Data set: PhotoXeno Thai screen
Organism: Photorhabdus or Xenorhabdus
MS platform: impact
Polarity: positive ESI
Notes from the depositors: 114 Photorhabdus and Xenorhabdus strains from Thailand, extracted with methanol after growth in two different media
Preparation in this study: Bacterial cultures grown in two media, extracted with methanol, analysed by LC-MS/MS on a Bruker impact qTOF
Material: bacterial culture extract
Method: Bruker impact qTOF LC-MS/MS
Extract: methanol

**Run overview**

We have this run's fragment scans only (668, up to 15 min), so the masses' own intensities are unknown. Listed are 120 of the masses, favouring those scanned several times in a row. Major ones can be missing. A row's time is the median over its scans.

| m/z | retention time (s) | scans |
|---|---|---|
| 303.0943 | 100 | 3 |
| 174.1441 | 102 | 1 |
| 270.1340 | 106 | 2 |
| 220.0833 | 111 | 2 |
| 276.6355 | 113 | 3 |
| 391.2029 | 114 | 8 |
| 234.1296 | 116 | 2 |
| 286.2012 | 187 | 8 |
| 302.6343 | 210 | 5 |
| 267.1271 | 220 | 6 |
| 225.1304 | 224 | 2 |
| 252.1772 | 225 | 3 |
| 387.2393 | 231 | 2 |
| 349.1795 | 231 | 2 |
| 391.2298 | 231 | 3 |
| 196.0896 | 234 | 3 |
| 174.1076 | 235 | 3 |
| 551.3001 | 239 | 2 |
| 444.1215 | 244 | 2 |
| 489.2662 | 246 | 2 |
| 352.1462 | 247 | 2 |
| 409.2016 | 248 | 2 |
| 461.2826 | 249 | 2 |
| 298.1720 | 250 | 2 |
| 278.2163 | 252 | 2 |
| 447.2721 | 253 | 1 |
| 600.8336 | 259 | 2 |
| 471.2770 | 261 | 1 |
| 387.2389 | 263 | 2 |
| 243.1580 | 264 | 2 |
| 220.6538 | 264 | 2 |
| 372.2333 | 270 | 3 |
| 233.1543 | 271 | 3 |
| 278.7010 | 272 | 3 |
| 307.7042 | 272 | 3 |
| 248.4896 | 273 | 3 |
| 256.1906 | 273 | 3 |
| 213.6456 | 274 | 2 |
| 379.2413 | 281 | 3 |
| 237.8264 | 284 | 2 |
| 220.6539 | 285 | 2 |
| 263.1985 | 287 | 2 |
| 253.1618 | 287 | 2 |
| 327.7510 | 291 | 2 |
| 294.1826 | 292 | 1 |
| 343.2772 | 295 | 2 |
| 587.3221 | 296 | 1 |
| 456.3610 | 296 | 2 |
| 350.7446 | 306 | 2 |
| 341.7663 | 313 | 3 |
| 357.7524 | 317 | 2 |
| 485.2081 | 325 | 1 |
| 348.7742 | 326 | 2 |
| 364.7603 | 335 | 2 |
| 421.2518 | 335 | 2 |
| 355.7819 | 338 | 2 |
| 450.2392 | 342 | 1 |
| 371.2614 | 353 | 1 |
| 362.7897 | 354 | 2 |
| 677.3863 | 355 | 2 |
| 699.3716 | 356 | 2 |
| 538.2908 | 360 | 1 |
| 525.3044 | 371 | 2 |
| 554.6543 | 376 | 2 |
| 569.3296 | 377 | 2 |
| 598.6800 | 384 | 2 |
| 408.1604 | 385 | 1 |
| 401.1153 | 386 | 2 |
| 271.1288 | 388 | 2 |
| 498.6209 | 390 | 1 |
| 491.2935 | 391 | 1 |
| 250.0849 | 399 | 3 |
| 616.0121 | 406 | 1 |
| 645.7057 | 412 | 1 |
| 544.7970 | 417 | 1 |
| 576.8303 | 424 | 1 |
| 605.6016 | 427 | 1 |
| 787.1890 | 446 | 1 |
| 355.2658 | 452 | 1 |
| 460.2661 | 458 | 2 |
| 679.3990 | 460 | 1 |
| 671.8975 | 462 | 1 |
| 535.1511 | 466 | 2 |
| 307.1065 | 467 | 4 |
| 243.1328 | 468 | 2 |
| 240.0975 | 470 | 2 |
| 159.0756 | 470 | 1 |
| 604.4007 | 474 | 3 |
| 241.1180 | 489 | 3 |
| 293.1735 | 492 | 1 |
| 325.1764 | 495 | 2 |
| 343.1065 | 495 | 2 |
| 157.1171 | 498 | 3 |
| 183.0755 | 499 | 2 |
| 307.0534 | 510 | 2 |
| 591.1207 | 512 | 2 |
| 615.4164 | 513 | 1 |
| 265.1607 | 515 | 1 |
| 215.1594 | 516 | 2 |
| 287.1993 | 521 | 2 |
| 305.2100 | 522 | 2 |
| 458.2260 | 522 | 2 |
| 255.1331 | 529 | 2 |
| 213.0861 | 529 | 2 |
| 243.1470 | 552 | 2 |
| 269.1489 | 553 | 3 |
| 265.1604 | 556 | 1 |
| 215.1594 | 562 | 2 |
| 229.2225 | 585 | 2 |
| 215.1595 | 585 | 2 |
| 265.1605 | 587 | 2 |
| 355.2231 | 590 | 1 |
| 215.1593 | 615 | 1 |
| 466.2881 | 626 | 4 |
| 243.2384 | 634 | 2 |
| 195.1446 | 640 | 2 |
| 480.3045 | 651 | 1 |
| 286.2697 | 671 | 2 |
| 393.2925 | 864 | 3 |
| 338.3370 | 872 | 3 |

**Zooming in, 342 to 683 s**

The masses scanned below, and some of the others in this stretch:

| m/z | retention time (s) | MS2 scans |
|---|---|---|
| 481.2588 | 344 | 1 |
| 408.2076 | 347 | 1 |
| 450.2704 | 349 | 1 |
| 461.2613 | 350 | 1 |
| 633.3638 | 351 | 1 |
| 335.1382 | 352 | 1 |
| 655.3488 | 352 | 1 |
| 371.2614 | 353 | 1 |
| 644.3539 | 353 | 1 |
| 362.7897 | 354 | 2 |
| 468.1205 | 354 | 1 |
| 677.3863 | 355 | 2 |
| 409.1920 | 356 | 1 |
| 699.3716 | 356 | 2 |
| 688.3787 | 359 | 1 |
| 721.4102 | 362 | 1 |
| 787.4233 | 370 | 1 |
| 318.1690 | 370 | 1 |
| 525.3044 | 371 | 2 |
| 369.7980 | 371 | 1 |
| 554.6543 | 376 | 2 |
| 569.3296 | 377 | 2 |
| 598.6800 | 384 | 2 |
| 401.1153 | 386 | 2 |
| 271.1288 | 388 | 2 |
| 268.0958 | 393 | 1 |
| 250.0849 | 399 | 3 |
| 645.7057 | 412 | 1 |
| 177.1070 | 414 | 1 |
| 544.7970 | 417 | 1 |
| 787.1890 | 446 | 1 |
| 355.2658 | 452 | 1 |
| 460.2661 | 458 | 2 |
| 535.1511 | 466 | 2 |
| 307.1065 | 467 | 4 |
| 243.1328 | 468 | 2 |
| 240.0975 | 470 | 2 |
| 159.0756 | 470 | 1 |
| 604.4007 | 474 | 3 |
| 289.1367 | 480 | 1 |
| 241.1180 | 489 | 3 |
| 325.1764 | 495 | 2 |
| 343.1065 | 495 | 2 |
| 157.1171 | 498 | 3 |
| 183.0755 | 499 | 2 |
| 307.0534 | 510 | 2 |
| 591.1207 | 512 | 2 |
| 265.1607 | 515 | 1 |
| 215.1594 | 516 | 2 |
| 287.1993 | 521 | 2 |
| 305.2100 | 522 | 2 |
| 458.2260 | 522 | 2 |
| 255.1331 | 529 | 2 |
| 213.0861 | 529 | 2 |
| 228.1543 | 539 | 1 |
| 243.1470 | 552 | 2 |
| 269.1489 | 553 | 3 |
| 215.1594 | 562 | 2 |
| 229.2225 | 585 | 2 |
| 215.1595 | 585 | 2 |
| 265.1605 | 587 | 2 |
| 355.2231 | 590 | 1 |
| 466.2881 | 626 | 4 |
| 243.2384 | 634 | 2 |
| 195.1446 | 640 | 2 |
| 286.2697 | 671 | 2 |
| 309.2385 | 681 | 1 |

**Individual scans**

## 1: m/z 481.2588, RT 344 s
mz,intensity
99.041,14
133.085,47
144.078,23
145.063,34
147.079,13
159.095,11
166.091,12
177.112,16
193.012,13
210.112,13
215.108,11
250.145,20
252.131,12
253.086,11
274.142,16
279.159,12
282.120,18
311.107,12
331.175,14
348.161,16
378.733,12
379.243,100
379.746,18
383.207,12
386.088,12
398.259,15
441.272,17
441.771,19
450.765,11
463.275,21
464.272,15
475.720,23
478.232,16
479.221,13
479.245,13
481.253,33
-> Best ion formula, uncertain: C20H42NaO11+. This scan alone may not settle the call.

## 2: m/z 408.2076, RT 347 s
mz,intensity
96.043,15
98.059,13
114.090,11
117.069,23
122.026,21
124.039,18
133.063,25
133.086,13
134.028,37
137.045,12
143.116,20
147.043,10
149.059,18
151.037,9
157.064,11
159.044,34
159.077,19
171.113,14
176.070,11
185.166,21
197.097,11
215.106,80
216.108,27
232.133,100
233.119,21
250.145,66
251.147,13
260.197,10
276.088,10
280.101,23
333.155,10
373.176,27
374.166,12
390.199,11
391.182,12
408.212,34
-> C20H30N3O6+; most likely C20H29N3O6 as [M+H]+. No structure assigned. (p = 0.77).
Chance of each structure for C20H29N3O6 [M+H]+:
CC(C)CC(NC(=O)CC(O)C(N)CC(N)=O)C1Cc2cccc(O)c2C(=O)O1 (in silico): 0.11
other: 0.89
Peak formulas, by exact mass:
96.043 C5H6NO+
98.059 C5H8NO+
114.090 C6H12NO+
117.069 C9H9+
124.039 C6H6NO2+
133.063 C9H9O+
133.086 C6H13O3+
137.045 C4H9O5+
143.116 C7H15N2O+
147.043 C9H7O2+
149.059 C9H9O2+
151.037 C8H7O3+
157.064 C11H9O+
159.044 C10H7O2+
159.077 C6H11N2O3+
171.113 C8H15N2O2+
176.070 C10H10NO2+
215.106 C14H15O2+
232.133 C14H18NO2+
373.176 C20H25N2O5+ loss of H2O + NH3
374.166 C19H24N3O5+
390.199 C20H28N3O5+ loss of H2O
391.182 C20H27N2O6+ loss of NH3
408.212 C20H30N3O6+ precursor

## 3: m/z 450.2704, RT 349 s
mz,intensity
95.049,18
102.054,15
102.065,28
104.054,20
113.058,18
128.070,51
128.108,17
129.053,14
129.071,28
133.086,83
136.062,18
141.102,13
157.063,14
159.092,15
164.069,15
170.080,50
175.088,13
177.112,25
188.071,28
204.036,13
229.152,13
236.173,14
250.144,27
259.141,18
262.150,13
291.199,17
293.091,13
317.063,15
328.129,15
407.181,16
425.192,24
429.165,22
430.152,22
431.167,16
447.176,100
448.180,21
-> Fragments with one fitting formula: 128.108 C7H14NO+, 102.054 C4H8NO2+. No formula scored well. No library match.

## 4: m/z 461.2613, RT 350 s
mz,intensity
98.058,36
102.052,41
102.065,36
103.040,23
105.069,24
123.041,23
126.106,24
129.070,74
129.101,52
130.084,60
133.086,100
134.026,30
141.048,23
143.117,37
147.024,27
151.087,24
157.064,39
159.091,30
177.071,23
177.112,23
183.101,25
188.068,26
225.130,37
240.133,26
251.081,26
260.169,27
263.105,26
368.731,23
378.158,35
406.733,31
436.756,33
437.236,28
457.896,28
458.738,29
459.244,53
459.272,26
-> Formula candidates: C25H37N2O6+ 0.14. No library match.

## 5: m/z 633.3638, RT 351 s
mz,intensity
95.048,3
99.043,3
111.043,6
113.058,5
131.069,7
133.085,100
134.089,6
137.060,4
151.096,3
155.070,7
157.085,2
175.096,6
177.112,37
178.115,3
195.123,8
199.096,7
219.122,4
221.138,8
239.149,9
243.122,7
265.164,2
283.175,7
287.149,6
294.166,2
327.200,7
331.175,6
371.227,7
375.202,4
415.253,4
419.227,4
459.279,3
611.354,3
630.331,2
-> Best ion formula, uncertain: C28H57O15+. This scan alone may not settle the call. (p = 0.65).
Chance of each structure for C28H56O15 [M+H]+:
COC(=O)CCOCCOCCOCCOCCOCCOCCOCCOCCOCCOCCOCCOCCO: 0.24
CC(=O)OCCOCCOCCOCCOCCOCCOCCOCCOCCOCCOCCOCCOCCO: 0.06
other: 0.70
Peak formulas, by exact mass:
111.043 C6H7O2+
113.058 C6H9O2+
131.069 C6H11O3+
133.085 C6H13O3+
137.060 C8H9O2+
155.070 C8H11O3+
175.096 C8H15O4+
177.112 C8H17O4+
195.123 C8H19O5+
199.096 C10H15O4+
219.122 C10H19O5+
221.138 C10H21O5+
239.149 C10H23O6+
243.122 C12H19O5+
283.175 C12H27O7+
287.149 C14H23O6+
327.200 C14H31O8+
331.175 C16H27O7+
371.227 C16H35O9+
415.253 C18H39O10+

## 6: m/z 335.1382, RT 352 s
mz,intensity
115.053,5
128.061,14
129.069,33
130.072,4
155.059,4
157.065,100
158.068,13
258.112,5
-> Formula candidates: C20H19N2O3+ 0.26. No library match.

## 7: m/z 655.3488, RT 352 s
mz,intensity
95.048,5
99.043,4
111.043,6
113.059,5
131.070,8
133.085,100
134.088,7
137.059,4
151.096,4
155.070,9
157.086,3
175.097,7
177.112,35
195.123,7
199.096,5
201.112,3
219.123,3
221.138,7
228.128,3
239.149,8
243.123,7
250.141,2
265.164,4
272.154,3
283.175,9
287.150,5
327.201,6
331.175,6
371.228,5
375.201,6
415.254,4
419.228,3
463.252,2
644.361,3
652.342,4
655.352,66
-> C30H55O15+; most likely C30H54O15 as [M+H]+. No structure assigned. (p = 0.73).
Peak formulas, by exact mass:
95.048 C6H7O+
111.043 C6H7O2+
113.059 C6H9O2+
131.070 C6H11O3+
133.085 C6H13O3+
137.059 C8H9O2+
155.070 C8H11O3+
175.097 C8H15O4+
177.112 C8H17O4+
195.123 C8H19O5+
199.096 C10H15O4+
221.138 C10H21O5+
239.149 C10H23O6+
243.123 C12H19O5+
265.164 C12H25O6+
283.175 C12H27O7+
287.150 C14H23O6+
327.201 C14H31O8+
331.175 C16H27O7+
371.228 C16H35O9+
375.201 C18H31O8+

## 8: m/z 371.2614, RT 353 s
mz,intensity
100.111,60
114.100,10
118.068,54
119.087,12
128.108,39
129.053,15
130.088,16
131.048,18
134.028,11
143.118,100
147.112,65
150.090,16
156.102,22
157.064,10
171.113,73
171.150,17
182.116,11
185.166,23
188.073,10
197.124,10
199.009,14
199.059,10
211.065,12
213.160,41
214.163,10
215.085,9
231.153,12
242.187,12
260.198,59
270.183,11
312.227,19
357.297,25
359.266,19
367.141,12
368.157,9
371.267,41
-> Fragments with one fitting formula: 128.108 C7H14NO+, 100.111 C6H14N+. Formula candidates: C18H35N4O4+ 0.13. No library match.

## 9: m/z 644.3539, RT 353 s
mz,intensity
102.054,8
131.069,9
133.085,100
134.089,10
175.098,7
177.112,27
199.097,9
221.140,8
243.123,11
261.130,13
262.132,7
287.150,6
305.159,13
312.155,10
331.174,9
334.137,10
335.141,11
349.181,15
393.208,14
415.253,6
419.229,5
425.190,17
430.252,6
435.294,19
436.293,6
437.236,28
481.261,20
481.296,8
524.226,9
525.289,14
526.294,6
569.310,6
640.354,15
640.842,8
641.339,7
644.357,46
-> Fragments with one fitting formula: 102.054 C4H8NO2+. Formula candidates: C39H50NO7+ 0.09. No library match.

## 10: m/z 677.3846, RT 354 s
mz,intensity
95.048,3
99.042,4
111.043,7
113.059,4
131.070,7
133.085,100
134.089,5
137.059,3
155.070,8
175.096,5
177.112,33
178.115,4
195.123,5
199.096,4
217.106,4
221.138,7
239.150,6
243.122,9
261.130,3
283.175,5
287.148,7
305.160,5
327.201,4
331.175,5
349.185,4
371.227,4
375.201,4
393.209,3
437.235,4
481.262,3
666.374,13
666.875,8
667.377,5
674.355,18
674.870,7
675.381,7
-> Formula candidates: C37H57O11+ 0.13. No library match.

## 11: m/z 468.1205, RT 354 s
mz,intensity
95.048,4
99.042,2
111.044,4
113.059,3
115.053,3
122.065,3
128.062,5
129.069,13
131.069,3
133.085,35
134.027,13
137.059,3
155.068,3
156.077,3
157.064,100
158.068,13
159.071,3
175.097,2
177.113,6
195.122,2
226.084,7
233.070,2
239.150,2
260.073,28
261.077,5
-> Formula candidates: C23H22N3O6S+ 0.08. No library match.

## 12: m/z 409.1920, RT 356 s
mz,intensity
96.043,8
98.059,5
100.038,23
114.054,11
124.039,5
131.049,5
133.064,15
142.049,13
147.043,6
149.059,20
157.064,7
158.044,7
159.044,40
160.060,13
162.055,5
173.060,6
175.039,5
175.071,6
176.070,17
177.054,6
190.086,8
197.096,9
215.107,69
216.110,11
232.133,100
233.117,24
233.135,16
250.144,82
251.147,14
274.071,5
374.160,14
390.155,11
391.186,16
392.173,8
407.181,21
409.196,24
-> C20H29N2O7+; most likely C20H28N2O7 as [M+H]+. No structure assigned. (p = 0.84).
Chance of each structure:
Bacillcoumacin B, CC(=O)NCC(O)C(O)C(=O)NC(CC(C)C)C1Cc2cccc(O)c2C(=O)O1 as [M+H]+: 0.06
Bacillcoumacin D, CC(C)CC(NC(=O)C(O)C1CCC(=O)O1)C1Cc2cccc(O)c2C(=O)O1 as [M+NH4]+: 0.04
other: 0.90
Peak formulas, by exact mass:
96.043 C5H6NO+
98.059 C5H8NO+
100.038 C4H6NO2+
114.054 C5H8NO2+
124.039 C6H6NO2+
131.049 C9H7O+
133.064 C9H9O+
142.049 C6H8NO3+
147.043 C9H7O2+
149.059 C9H9O2+
157.064 C11H9O+
158.044 C6H8NO4+
159.044 C10H7O2+
160.060 C6H10NO4+
162.055 C9H8NO2+
173.060 C11H9O2+
175.039 C10H7O3+
175.071 C6H11N2O4+
176.070 C10H10NO2+
177.054 C10H9O3+
190.086 C11H12NO2+
197.096 C14H13O+
215.107 C14H15O2+
232.133 C14H18NO2+
233.117 C14H17O3+
250.144 C14H20NO3+
374.160 C20H24NO6+ loss of H2O + NH3
391.186 C20H27N2O6+ loss of H2O
409.196 C20H29N2O7+ precursor

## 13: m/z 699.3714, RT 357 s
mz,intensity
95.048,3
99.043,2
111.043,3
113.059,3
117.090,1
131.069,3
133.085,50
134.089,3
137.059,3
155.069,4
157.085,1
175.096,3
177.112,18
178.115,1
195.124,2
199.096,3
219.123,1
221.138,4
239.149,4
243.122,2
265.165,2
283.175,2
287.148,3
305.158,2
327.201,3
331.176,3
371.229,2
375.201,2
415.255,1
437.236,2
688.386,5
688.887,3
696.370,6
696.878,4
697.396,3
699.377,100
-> Formula candidates: C39H55O11+ 0.09. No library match.

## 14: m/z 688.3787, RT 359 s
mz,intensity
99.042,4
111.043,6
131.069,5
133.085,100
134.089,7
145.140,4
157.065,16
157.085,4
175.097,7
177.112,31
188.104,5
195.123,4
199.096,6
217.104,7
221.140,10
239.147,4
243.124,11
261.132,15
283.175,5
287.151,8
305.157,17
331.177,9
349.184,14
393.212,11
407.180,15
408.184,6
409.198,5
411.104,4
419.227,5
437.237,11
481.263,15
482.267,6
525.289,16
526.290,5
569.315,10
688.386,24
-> Formula candidates: C41H54NO8+ 0.12. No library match.

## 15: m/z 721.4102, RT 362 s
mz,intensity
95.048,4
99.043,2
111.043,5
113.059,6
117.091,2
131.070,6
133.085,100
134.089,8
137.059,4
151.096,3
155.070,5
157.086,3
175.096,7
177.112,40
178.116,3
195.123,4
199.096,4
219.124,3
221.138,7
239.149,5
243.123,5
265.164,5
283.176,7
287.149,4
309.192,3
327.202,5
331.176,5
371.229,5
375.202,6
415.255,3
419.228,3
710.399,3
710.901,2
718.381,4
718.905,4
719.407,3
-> Formula candidates: C39H61O12+ 0.27. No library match.

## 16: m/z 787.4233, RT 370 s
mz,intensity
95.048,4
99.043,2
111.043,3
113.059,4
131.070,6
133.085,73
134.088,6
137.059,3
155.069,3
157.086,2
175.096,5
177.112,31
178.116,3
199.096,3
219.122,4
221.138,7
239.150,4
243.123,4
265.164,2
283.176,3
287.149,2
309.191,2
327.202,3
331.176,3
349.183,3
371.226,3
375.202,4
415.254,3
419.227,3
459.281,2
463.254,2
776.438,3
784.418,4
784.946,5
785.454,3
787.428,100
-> Best ion formula, uncertain: C36H67O18+. (p = 0.77).
Peak formulas, by exact mass:
95.048 C6H7O+
113.059 C6H9O2+
131.070 C6H11O3+
133.085 C6H13O3+
155.069 C8H11O3+
175.096 C8H15O4+
177.112 C8H17O4+
219.122 C10H19O5+
221.138 C10H21O5+
239.150 C10H23O6+
243.123 C12H19O5+
327.202 C14H31O8+
371.226 C16H35O9+
375.202 C18H31O8+
415.254 C18H39O10+
419.227 C20H35O9+
787.428 C36H67O18+ precursor

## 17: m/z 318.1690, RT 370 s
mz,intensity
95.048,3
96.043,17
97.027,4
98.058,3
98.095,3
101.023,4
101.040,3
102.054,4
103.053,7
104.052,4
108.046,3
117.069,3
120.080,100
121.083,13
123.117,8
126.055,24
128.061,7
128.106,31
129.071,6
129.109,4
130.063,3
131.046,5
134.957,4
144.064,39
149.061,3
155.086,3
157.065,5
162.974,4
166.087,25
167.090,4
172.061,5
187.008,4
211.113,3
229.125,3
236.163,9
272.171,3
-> Fragments with one fitting formula: 123.117 C9H15+. Formula candidates: C15H28NO4S+ 0.11. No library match.

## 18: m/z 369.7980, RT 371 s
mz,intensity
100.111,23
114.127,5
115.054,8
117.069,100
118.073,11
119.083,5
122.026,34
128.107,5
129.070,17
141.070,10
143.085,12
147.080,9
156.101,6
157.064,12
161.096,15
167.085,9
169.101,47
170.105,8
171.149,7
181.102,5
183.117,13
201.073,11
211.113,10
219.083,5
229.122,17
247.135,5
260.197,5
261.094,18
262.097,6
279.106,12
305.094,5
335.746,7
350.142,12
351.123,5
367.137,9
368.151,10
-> Fragments with one fitting formula: 114.127 C7H16N+, 100.111 C6H14N+. No formula scored well. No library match.

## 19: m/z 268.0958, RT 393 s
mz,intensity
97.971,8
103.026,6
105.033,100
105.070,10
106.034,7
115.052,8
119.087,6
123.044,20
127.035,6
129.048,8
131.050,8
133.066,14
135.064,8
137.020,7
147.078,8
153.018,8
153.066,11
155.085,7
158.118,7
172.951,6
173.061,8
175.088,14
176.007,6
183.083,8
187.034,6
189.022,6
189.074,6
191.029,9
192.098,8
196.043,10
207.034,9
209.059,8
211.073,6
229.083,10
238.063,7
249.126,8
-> Fragments with one fitting formula: 158.118 C8H16NO2+, 105.070 C8H9+. No formula scored well. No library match.

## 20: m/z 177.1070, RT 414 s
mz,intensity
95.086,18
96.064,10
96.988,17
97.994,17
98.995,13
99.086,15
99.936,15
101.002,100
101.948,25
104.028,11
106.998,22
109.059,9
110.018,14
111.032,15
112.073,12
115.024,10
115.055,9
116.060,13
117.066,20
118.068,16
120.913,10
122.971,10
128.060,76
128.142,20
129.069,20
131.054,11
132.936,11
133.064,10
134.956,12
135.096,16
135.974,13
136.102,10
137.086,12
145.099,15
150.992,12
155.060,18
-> Neutral losses: C2H2O to 135.096. No formula scored well. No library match.

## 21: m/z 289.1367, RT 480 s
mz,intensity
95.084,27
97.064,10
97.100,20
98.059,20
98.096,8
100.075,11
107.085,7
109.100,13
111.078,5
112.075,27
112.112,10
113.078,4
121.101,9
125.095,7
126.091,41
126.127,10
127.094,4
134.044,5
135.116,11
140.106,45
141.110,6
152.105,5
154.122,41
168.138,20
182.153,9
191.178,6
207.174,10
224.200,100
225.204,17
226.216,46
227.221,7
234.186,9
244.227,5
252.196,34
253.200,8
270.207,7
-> Fragments with one fitting formula: 126.127 C8H16N+, 112.112 C7H14N+, 98.096 C6H12N+, 97.100 C7H13+. No formula scored well. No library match.

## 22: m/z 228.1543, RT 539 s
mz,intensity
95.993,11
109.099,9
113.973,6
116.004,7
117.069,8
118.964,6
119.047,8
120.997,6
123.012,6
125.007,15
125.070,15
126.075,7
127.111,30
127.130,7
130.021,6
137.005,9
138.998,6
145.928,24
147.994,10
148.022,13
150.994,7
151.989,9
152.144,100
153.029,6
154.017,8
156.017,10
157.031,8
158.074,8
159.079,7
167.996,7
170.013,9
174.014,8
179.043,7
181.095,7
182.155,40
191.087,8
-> Fragments with one fitting formula: 152.144 C10H18N+. No formula scored well. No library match.

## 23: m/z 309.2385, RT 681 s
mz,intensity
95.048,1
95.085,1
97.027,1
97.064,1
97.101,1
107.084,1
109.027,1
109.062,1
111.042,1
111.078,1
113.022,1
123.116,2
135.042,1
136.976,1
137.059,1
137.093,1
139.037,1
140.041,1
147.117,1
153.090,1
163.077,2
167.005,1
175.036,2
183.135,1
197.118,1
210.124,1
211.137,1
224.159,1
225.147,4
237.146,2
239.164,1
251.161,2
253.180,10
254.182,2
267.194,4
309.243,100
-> Neutral losses: C3H6 to 267.194. Fragments with one fitting formula: 97.101 C7H13+. Formula candidates: C19H33O3+ 0.42. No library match. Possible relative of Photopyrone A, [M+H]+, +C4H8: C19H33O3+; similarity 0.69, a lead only.

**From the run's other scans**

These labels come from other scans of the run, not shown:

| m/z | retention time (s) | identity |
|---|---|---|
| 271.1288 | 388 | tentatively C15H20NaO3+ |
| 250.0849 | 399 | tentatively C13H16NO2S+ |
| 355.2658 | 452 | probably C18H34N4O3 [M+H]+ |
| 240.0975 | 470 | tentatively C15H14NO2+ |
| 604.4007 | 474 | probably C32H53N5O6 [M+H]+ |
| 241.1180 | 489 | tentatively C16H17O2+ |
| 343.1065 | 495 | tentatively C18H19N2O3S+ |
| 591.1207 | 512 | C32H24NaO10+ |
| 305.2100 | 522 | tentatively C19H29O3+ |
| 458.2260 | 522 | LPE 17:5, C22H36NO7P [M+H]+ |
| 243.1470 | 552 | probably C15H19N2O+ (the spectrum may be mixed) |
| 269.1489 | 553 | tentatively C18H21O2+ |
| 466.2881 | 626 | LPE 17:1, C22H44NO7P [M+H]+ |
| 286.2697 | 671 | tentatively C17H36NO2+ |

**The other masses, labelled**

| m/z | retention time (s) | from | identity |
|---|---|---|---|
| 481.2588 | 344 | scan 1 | tentatively C20H42NaO11+ |
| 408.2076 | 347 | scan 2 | probably C20H29N3O6 [M+H]+ |
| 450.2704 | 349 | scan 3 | unknown |
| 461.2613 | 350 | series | likely a PEG-type polymer or detergent, in a series 44.026 Da apart in neutral mass |
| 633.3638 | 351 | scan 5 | tentatively C28H57O15+ |
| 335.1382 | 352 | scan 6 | unknown |
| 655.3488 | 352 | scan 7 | probably C30H54O15 [M+H]+, in a PEG-type series, so probably a contaminant |
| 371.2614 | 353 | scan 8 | unknown |
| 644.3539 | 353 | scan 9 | unknown |
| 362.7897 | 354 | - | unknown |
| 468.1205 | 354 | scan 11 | unknown |
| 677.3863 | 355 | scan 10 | unknown |
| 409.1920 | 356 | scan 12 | probably C20H28N2O7 [M+H]+ |
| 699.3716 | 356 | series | likely a PEG-type polymer or detergent, in a series 44.026 Da apart in neutral mass |
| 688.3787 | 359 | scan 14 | unknown |
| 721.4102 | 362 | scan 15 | unknown |
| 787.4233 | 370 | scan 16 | tentatively C36H67O18+, in a PEG-type series, so probably a contaminant |
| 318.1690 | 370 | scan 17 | unknown |
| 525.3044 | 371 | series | likely a PEG-type polymer or detergent, in a series 44.026 Da apart in neutral mass |
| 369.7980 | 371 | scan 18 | unknown |
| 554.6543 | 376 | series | likely a PEG-type polymer or detergent, in a series 44.026 Da apart in neutral mass |
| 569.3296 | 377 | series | likely a PEG-type polymer or detergent, in a series 44.026 Da apart in neutral mass |
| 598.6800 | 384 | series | likely a PEG-type polymer or detergent, in a series 44.026 Da apart in neutral mass |
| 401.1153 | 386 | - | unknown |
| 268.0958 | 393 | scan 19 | unknown |
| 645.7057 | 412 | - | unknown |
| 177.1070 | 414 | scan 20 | unknown |
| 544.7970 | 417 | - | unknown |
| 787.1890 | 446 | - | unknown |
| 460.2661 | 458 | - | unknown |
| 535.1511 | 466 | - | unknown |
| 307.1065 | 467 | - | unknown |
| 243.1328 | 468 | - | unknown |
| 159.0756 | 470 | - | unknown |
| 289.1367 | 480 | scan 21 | unknown |
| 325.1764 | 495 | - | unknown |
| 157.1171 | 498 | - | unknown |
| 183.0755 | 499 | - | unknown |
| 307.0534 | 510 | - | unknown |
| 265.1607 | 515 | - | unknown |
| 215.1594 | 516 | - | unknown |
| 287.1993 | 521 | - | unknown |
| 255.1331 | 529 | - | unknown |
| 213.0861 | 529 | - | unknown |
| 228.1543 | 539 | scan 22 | unknown |
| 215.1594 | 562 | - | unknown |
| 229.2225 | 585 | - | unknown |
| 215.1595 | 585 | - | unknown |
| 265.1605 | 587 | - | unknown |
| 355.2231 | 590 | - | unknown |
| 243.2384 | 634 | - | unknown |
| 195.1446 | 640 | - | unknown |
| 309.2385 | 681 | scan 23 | unknown |